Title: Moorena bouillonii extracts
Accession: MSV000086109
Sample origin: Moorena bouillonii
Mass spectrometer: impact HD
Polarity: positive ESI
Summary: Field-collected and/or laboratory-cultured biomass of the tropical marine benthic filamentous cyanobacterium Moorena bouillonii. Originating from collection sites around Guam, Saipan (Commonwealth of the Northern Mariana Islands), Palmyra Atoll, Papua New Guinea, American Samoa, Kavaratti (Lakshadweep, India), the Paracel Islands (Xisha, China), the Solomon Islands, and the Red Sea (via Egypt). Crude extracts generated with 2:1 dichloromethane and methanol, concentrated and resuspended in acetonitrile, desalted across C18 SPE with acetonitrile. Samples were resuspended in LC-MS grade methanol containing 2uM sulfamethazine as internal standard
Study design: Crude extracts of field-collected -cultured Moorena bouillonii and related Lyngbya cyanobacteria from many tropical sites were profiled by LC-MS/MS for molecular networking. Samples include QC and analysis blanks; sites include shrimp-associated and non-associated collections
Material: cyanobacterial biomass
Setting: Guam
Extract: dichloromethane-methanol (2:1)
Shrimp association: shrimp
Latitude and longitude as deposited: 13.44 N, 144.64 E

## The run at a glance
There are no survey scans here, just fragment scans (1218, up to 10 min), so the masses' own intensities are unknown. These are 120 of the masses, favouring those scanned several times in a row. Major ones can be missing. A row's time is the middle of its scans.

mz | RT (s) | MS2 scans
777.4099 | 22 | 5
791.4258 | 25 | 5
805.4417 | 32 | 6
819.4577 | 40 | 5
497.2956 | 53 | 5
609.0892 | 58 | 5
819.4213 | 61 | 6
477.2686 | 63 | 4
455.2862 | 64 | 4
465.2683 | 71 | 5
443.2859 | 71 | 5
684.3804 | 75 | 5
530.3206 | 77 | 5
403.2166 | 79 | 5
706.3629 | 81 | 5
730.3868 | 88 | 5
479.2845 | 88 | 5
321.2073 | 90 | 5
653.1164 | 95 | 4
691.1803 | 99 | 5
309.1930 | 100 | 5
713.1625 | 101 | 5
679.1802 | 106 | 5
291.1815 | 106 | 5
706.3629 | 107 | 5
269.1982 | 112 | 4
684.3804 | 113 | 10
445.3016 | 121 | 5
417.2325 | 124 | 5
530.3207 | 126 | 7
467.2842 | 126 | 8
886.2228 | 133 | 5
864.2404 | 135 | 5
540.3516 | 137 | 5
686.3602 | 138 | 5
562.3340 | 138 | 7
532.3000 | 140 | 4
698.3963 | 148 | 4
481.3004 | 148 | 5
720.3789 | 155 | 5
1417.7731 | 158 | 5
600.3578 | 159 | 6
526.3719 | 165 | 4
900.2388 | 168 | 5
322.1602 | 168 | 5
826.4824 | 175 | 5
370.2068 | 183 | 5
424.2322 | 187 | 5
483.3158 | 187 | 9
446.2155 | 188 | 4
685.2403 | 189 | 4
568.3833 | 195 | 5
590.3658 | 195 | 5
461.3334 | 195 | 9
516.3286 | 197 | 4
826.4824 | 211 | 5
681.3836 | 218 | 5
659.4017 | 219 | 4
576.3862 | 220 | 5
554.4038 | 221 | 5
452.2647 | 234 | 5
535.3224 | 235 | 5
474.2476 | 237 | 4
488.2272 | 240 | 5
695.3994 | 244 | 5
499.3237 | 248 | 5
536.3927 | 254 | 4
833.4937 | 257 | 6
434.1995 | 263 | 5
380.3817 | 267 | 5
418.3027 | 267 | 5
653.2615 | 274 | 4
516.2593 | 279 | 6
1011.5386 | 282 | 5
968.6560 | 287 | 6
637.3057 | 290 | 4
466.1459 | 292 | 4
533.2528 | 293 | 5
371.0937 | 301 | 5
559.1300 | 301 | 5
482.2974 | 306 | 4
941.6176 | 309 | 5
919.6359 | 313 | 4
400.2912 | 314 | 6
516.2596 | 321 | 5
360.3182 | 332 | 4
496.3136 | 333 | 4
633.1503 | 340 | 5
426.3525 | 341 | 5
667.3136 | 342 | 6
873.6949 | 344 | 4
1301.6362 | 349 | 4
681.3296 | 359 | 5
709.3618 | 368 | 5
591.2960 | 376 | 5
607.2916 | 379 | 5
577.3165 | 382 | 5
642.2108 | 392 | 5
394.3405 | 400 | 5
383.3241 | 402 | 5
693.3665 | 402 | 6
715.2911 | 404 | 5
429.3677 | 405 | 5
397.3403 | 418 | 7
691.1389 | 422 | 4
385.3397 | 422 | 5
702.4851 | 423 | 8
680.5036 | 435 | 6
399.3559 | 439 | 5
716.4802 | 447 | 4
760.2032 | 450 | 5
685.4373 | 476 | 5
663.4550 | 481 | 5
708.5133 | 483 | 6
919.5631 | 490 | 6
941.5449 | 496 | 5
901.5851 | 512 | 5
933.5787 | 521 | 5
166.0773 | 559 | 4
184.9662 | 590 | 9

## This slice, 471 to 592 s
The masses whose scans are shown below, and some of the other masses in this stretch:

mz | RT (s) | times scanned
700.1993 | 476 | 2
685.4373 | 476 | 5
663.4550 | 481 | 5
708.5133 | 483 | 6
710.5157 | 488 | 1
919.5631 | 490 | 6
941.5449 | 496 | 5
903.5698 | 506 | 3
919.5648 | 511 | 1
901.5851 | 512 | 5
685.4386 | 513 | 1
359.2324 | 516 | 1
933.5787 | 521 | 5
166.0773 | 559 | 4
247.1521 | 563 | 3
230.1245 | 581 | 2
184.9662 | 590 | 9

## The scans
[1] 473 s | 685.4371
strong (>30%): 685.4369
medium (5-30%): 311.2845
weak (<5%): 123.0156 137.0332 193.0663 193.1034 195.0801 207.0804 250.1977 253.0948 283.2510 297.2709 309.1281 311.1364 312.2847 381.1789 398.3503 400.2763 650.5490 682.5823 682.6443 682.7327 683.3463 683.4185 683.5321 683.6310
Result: Ion formula C42H63NaO4P+; adduct and structure open. This ion alone may not settle the call.

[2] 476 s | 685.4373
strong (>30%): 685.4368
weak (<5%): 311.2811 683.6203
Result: Best ion formula, uncertain: C42H63NaO4P+. This ion alone may not settle the call.

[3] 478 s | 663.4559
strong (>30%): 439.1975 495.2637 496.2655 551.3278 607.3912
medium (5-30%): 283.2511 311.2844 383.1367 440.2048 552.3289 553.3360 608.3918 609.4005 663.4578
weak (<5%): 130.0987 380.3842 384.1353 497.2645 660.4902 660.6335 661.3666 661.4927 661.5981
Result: [M+H]+ of Tris(2,4-di-tert-butylphenyl)phosphate (C42H63O4P); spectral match. CC(C)(C)c1ccc(OP(=O)(Oc2ccc(C(C)(C)C)cc2C(C)(C)C)Oc2ccc(C(C)(C)C)cc2C(C)(C)C)c(C(C)(C)C)c1.
Peak formulas, by exact mass:
551.3278 C34H48O4P+
607.3912 C38H56O4P+
663.4578 precursor

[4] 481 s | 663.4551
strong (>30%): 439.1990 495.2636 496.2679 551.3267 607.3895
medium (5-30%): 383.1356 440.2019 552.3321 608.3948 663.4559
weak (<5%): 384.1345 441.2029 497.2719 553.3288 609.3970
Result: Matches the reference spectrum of Tris(2,4-di-tert-butylphenyl)phosphate. Formula C42H63O4P, ion [M+H]+, structure c1(C(C)(C)C)ccc(OP(=O)(Oc2ccc(C(C)(C)C)cc2C(C)(C)C)Oc2ccc(C(C)(C)C)cc2C(C)(C)C)c(C(C)(C)C)c1. Class: Organic phosphoric acids and derivatives.
Peak formulas, by exact mass:
551.3267 C34H48O4P+
607.3895 C38H56O4P+
663.4559 precursor

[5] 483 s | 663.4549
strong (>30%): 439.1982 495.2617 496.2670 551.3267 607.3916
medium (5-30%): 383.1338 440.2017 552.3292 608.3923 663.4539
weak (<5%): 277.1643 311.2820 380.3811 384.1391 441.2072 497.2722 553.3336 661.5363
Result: Ion formula C42H64O4P+; adduct and structure open. A better scan would help confirm this.

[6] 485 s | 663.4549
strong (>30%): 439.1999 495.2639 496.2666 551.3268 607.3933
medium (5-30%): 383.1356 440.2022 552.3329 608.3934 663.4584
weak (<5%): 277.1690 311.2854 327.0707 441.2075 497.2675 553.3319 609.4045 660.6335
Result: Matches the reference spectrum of Tris(2,4-di-tert-butylphenyl)phosphate. Formula C42H63O4P, ion [M+H]+, structure CC(C)(C)c1ccc(OP(=O)(Oc2ccc(C(C)(C)C)cc2C(C)(C)C)Oc2ccc(C(C)(C)C)cc2C(C)(C)C)c(C(C)(C)C)c1.
Peak formulas, by exact mass:
551.3268 C34H48O4P+
607.3933 C38H56O4P+
663.4584 precursor

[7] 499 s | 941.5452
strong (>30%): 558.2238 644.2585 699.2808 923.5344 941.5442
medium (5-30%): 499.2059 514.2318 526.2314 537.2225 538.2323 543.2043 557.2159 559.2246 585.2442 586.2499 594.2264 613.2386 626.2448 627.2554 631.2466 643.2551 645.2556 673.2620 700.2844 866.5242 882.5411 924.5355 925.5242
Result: Losses from the precursor: H2O to 923.5344. No confident formula. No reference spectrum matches.

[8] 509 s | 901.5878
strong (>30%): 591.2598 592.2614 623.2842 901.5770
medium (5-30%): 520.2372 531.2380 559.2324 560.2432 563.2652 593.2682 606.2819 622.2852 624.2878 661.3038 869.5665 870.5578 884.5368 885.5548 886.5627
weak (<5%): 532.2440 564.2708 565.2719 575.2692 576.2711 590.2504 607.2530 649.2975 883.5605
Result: Best ion formula, uncertain: C56H77N4O6+. A better scan would help confirm this. (p = 0.71).
Peak formulas, by exact mass:
531.2380 C33H31N4O3+
532.2440 C30H34N3O6+
559.2324 C34H31N4O4+
560.2432 C36H34NO5+
563.2652 C34H35N4O4+
591.2598 C35H35N4O5+
623.2842 C36H39N4O6+
661.3038 C39H41N4O6+
885.5548 C55H73N4O6+
886.5627 C55H74N4O6+•
901.5770 precursor

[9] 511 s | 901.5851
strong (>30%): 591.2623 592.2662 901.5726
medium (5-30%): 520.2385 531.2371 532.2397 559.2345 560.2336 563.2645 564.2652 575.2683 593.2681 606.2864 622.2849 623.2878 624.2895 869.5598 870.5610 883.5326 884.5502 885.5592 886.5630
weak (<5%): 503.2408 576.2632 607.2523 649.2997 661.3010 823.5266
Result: C56H77N4O6+; most likely C56H76N4O6 as [M+H]+. No structure assigned. (p = 0.74). Class: Tetrapyrroles and derivatives. A better scan would help confirm this.
Peak formulas, by exact mass:
559.2345 C34H31N4O4+
563.2645 C34H35N4O4+
606.2864 C38H40NO6+
623.2878 C36H39N4O6+
661.3010 C39H41N4O6+
869.5598 C55H73N4O5+
886.5630 C55H74N4O6+•

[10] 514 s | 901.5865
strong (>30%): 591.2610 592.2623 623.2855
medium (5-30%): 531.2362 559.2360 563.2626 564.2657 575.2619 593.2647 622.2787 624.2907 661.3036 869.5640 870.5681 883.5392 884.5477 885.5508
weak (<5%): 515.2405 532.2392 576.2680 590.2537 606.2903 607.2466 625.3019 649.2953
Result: C56H77N4O6+; most likely C56H76N4O6 as [M+H]+. No structure assigned. A better scan would help confirm this. (p = 0.73).
Peak formulas, by exact mass:
531.2362 C30H33N3O6+•
591.2610 C35H35N4O5+
622.2787 C36H38N4O6+•
623.2855 C36H39N4O6+
661.3036 C39H41N4O6+
885.5508 C55H73N4O6+

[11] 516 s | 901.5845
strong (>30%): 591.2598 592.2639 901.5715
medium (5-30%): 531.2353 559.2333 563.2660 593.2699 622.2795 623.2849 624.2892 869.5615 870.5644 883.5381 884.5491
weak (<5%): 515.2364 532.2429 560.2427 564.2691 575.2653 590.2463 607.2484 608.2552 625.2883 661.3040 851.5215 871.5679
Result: C56H77N4O6+; most likely C56H76N4O6 as [M+H]+. No structure assigned. (p = 0.74). Class: Tetrapyrroles and derivatives. A better scan would help confirm this.
Peak formulas, by exact mass:
531.2353 C30H33N3O6+•
559.2333 C34H31N4O4+
563.2660 C34H35N4O4+
575.2653 C35H35N4O4+
591.2598 C35H35N4O5+
623.2849 C36H39N4O6+

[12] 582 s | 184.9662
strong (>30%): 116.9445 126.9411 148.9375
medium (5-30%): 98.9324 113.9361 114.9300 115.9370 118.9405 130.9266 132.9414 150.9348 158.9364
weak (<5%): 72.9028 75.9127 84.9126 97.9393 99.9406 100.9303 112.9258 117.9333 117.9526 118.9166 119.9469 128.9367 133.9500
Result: Likely inorganic or metal-containing ion. (p = 0.80)

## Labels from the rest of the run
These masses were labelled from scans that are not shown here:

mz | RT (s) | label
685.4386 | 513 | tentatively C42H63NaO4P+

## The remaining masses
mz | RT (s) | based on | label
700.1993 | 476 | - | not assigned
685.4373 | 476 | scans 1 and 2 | probably C42H63NaO4P+
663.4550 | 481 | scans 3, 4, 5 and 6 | putatively Tris(2,4-di-tert-butylphenyl)phosphate, C42H63O4P [M+H]+, usually a lab contaminant
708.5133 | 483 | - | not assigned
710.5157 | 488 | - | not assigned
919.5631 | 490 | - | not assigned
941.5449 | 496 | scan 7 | not assigned
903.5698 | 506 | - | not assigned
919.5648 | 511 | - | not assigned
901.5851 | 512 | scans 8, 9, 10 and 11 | probably C56H76N4O6 [M+H]+
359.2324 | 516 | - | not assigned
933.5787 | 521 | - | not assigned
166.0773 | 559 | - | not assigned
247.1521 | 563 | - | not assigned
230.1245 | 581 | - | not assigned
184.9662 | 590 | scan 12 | probably an inorganic or metal-containing ion